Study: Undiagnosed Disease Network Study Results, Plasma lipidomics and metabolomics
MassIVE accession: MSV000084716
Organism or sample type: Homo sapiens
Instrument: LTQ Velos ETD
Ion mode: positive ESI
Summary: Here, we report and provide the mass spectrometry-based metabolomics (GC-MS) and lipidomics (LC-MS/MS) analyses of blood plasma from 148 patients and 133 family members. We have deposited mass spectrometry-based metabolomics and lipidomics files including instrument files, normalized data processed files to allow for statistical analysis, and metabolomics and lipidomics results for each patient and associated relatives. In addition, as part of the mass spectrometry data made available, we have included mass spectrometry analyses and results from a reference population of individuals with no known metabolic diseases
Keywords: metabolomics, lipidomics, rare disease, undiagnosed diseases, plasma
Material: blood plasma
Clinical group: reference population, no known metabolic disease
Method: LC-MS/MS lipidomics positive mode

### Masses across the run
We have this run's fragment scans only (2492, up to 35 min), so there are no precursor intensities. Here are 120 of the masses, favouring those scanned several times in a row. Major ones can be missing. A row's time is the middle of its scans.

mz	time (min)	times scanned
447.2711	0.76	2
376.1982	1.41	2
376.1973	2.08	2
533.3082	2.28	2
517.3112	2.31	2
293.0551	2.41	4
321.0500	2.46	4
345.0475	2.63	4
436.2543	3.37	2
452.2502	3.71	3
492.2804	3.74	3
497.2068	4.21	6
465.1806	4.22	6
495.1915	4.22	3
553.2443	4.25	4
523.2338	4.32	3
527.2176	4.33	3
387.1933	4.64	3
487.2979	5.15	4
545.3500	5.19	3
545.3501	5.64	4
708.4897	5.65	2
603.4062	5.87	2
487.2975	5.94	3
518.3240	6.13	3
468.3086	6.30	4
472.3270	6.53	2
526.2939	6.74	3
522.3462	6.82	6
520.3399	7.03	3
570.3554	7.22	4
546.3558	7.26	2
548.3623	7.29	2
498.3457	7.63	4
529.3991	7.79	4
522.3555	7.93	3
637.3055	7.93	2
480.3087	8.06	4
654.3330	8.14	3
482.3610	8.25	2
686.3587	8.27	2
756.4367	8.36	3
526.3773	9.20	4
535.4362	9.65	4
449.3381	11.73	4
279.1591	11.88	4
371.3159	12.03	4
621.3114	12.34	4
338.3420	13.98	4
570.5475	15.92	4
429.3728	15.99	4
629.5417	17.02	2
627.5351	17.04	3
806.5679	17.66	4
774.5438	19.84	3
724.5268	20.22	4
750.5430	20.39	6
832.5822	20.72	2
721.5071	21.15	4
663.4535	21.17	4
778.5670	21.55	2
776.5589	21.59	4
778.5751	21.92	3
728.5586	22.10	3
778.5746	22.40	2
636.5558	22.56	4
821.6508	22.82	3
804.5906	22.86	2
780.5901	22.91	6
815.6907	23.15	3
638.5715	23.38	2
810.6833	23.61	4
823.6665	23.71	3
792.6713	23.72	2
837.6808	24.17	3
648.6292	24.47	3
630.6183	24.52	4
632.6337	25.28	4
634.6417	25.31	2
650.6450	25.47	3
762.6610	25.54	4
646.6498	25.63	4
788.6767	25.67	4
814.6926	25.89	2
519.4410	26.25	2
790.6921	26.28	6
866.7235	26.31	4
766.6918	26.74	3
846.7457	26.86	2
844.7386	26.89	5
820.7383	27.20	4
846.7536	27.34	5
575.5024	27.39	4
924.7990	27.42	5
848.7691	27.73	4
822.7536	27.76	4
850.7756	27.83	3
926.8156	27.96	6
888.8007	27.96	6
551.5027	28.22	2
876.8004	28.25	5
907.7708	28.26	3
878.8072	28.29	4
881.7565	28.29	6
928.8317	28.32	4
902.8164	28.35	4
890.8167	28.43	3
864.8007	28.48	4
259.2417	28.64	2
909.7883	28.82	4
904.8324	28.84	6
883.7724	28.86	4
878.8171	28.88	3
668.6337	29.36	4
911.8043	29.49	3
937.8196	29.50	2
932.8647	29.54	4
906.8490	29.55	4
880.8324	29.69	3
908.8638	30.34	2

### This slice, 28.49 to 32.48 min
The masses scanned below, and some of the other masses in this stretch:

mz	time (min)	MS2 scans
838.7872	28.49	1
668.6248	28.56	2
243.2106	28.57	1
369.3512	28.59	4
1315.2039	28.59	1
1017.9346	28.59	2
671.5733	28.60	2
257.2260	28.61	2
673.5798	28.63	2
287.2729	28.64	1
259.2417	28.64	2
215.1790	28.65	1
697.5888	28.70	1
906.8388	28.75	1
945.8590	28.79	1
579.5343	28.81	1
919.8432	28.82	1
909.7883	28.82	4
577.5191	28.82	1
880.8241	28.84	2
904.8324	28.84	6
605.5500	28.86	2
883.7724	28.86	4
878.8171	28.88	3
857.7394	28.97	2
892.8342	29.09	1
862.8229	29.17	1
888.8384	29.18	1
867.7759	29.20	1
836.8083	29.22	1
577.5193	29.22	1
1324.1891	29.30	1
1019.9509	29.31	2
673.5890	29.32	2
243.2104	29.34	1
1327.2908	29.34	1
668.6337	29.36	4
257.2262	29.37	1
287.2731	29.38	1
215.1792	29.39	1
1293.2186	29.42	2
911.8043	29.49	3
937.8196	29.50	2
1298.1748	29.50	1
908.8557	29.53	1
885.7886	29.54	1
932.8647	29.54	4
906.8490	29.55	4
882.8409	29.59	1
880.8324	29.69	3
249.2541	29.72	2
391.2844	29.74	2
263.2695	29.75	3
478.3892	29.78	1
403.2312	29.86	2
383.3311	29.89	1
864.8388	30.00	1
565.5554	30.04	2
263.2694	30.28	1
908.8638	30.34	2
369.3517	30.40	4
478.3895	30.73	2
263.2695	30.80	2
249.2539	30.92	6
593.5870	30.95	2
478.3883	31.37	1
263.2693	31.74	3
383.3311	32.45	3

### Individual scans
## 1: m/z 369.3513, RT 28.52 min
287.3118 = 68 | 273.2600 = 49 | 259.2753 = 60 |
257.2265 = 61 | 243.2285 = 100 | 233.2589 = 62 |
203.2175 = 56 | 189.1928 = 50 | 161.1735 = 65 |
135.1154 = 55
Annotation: Best ion formula, uncertain: C27H45+. This scan alone may not settle the call. Some main peaks are unassigned, so the spectrum may be mixed.

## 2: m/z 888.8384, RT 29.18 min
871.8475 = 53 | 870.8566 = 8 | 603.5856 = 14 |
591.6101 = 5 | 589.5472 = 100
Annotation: Best ion formula, uncertain: C57H110NO5+.

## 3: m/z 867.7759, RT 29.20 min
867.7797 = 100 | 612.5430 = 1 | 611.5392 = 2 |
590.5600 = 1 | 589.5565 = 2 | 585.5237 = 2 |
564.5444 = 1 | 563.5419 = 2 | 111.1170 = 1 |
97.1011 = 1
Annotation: Best ion formula, uncertain: C55H104NaO5+.
Assigned peaks: 867.7797 C55H104NaO5+ precursor; 611.5392 C39H72NaO3+; 589.5565 C39H73O3+; 563.5419 C37H71O3+; 111.1170 C8H15+; 97.1011 C7H13+

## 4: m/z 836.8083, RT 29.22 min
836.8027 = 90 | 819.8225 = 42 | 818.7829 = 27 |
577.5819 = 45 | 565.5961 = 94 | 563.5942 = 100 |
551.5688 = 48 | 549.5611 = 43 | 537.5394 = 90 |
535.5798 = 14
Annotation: Best ion formula, uncertain: C53H106NO5+. Another ion of the same compound would help confirm this.

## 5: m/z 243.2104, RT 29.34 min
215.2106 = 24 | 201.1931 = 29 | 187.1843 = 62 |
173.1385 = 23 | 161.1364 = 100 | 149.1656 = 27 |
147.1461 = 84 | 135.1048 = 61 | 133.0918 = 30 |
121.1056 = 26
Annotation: Ion formula C18H27+; adduct and structure open. This scan alone may not settle the call. Some main peaks are unassigned, so the spectrum may be mixed.

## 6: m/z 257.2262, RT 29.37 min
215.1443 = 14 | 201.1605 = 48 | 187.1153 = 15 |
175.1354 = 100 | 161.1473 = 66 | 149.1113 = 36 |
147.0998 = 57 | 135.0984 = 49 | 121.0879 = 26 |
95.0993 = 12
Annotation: Ion formula C19H29+; adduct and structure open. This scan alone may not settle the call. Some main peaks are unassigned, so the spectrum may be mixed.

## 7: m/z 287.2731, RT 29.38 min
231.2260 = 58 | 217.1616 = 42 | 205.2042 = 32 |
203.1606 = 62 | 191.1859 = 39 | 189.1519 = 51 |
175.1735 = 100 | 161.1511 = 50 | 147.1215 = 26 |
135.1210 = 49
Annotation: Unknown.

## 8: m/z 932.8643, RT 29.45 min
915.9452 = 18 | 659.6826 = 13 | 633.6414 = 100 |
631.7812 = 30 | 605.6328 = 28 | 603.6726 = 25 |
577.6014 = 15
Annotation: Best ion formula, uncertain: C59H114NO6+. This scan alone may not settle the call.

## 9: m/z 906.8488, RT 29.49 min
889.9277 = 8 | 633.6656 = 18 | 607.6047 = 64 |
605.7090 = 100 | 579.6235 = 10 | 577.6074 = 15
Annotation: Best ion formula, uncertain: C57H112NO6+.

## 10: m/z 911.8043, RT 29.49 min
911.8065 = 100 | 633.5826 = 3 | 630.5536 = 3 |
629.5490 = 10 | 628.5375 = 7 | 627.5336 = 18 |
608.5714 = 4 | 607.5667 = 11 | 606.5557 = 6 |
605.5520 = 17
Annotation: Ion C57H108NaO6+, likely [M+Na]+ of C57H108O6; structure open.
Assigned peaks: 911.8065 C57H108NaO6+ precursor; 627.5336 C39H72NaO4+; 605.5520 C39H73O4+

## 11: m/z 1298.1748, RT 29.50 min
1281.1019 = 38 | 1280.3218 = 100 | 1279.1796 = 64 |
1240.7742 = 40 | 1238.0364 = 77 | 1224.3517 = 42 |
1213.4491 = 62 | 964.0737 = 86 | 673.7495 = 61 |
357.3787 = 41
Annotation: Best ion formula, uncertain: C90H153O4+. Another ion of the same compound would help confirm this.

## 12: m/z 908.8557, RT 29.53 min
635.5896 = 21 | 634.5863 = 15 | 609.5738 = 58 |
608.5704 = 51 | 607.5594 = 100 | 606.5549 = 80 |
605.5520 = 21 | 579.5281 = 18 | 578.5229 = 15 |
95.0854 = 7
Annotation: Best ion formula, uncertain: C57H112NO6+. What was isolated is the M+2 isotope of that ion.

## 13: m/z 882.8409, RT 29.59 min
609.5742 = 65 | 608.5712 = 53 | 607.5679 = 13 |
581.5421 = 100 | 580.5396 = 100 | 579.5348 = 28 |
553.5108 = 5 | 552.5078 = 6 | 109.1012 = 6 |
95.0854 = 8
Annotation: Best ion formula, uncertain: C55H110NO6+. What was isolated is the M+2 isotope of that ion.

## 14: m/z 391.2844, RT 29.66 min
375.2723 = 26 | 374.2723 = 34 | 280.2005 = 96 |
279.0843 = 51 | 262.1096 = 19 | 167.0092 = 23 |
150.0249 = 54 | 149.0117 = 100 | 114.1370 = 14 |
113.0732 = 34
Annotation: Best ion formula, uncertain: C24H39O4+. This scan alone may not settle the call. Some main peaks are unassigned, so the spectrum may be mixed.

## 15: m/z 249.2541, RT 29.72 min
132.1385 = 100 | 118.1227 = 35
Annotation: Low-mass fragments fit 132.1385 C7H18NO+, 118.1227 C6H16NO+.

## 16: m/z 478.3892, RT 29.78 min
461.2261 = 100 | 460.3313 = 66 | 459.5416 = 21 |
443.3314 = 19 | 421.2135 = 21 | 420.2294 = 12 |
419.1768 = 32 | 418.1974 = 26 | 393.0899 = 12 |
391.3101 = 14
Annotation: Best ion formula, uncertain: C29H52NO4+. This scan alone may not settle the call.

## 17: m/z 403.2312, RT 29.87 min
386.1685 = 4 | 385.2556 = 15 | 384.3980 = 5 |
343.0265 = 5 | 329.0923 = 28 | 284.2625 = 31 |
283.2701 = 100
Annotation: Best ion formula, uncertain: C20H35O8+. This scan alone may not settle the call. Some main peaks are unassigned, so the spectrum may be mixed.

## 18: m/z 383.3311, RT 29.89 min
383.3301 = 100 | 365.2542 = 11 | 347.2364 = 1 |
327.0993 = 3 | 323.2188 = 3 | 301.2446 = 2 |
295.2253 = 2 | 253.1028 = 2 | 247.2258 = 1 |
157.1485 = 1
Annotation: Best ion formula, uncertain: C27H43O+. This scan alone may not settle the call.

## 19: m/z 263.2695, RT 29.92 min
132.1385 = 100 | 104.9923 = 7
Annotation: Best ion formula, uncertain: C14H35N2O2+.
Assigned peaks: 132.1385 C7H18NO+

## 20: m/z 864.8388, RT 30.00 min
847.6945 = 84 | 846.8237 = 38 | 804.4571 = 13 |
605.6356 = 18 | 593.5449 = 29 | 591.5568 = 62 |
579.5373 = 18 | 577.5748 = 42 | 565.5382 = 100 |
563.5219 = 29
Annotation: Best ion formula, uncertain: C55H110NO5+.

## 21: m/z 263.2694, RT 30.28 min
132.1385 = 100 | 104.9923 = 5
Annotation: Best ion formula, uncertain: C14H35N2O2+.
Assigned peaks: 132.1385 C7H18NO+

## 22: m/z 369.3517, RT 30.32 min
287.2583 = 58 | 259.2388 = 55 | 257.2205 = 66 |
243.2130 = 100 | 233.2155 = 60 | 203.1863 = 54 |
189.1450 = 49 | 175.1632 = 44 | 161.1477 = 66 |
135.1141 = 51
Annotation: Best ion formula, uncertain: C27H45+. This scan alone may not settle the call. Some main peaks are unassigned, so the spectrum may be mixed.

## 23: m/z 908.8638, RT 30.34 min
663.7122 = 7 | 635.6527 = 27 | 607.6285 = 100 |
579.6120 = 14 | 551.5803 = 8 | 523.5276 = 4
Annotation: Best ion formula, uncertain: C57H114NO6+.

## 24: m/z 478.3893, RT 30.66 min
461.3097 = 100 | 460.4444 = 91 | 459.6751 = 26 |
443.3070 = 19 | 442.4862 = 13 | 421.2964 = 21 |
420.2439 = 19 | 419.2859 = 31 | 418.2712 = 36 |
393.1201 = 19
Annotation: Best ion formula, uncertain: C29H52NO4+. This scan alone may not settle the call.

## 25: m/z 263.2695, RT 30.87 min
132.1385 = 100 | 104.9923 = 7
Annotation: Best ion formula, uncertain: C14H35N2O2+.
Assigned peaks: 132.1385 C7H18NO+

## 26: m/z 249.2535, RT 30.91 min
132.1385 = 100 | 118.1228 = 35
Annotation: Low-mass fragments fit 132.1385 C7H18NO+, 118.1228 C6H16NO+.

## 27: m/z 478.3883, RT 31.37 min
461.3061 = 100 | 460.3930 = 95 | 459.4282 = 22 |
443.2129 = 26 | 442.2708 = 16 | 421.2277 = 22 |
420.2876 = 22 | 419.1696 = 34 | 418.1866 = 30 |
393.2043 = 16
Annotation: Best ion formula, uncertain: C29H52NO4+. This scan alone may not settle the call.

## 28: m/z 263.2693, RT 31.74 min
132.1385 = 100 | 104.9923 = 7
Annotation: Best ion formula, uncertain: C14H35N2O2+.
Assigned peaks: 132.1385 C7H18NO+

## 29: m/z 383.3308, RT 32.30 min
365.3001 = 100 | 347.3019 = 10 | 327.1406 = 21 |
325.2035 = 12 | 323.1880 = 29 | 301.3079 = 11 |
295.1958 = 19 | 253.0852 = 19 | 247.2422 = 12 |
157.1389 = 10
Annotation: Best ion formula, uncertain: C27H43O+. This scan alone may not settle the call.

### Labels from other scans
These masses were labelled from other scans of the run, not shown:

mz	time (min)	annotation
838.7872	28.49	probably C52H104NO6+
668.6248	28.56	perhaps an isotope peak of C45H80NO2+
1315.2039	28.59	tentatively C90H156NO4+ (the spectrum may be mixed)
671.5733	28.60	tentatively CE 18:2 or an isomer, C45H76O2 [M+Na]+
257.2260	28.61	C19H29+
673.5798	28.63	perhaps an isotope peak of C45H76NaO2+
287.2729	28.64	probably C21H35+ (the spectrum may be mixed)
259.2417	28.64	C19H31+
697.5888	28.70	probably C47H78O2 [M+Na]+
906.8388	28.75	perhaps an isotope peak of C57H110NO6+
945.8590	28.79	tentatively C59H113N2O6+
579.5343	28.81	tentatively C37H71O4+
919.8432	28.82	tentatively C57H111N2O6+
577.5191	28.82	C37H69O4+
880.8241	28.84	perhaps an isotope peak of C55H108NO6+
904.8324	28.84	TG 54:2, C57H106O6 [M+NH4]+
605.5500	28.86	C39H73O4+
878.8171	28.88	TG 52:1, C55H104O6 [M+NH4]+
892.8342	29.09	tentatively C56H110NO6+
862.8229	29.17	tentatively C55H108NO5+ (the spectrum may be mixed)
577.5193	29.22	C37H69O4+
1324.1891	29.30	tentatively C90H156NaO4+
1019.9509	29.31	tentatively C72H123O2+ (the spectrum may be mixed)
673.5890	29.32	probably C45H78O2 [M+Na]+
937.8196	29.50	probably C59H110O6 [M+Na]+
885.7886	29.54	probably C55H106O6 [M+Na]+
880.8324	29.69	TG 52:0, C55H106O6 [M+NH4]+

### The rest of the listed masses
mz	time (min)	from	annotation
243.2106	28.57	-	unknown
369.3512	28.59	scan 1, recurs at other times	tentatively C27H45+ (the spectrum may be mixed) (perhaps background, or a peak's tail)
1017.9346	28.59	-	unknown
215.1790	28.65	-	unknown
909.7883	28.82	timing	probably [M+Na]+ of the molecule that gives 904.8324 (TG 54:2)
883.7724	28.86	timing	probably [M+Na]+ of the molecule that gives 878.8171 (TG 52:1)
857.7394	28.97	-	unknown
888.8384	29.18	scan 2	tentatively C57H110NO5+
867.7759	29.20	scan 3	tentatively C55H104NaO5+
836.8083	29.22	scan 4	tentatively C53H106NO5+
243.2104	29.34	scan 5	probably C18H27+ (the spectrum may be mixed)
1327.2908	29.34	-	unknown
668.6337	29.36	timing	probably [M+NH4]+ of the molecule that gives 673.5890 (C45H78O2)
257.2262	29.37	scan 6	probably C19H29+ (the spectrum may be mixed)
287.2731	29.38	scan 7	unknown
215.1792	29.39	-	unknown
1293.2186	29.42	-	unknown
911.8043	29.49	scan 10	probably C57H108O6 [M+Na]+
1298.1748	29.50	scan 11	tentatively C90H153O4+
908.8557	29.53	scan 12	perhaps an isotope peak of C57H112NO6+
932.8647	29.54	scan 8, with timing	probably [M+NH4]+ of the molecule that gives 937.8196 (C59H110O6)
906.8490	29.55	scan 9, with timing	probably [M+NH4]+ of the molecule that gives 911.8043 (C57H108O6)
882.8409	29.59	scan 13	perhaps an isotope peak of C55H110NO6+
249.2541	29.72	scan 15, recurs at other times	unknown (perhaps background, or a peak's tail)
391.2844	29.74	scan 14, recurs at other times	tentatively C24H39O4+ (the spectrum may be mixed) (perhaps background, or a peak's tail)
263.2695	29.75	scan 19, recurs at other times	tentatively C14H35N2O2+ (perhaps background, or a peak's tail)
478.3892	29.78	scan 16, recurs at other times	tentatively C29H52NO4+ (perhaps background, or a peak's tail)
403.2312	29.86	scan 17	tentatively C20H35O8+ (the spectrum may be mixed)
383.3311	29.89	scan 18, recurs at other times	tentatively C27H43O+ (perhaps background, or a peak's tail)
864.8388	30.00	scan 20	tentatively C55H110NO5+
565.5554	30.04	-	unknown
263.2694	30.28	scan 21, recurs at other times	tentatively C14H35N2O2+ (perhaps background, or a peak's tail)
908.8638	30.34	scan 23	tentatively C57H114NO6+
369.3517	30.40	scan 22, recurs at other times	tentatively C27H45+ (the spectrum may be mixed) (perhaps background, or a peak's tail)
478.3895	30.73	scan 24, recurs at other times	tentatively C29H52NO4+ (perhaps background, or a peak's tail)
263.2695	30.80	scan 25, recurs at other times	tentatively C14H35N2O2+ (perhaps background, or a peak's tail)
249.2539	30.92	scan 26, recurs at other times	unknown (perhaps background, or a peak's tail)
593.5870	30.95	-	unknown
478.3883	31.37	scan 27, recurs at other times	tentatively C29H52NO4+ (perhaps background, or a peak's tail)
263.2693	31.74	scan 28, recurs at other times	tentatively C14H35N2O2+ (perhaps background, or a peak's tail)
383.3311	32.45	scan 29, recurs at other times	tentatively C27H43O+ (perhaps background, or a peak's tail)

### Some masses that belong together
- At 28.84 min, 2 masses probably come from one molecule, TG 54:2 (C57H106O6): 904.8324 [M+NH4]+ and 909.7883 [M+Na]+.
- At 28.88 min, 2 masses probably come from one molecule, TG 52:1 (C55H104O6): 878.8171 [M+NH4]+ and 883.7724 [M+Na]+.
- At 29.32 min, 2 masses probably come from one molecule, C45H78O2: 673.5890 [M+Na]+ and 668.6337 [M+NH4]+.
- At 29.49 min, 2 masses probably come from one molecule, C57H108O6: 911.8043 [M+Na]+ and 906.8490 [M+NH4]+.
- At 29.50 min, 2 masses probably come from one molecule, C59H110O6: 937.8196 [M+Na]+ and 932.8647 [M+NH4]+.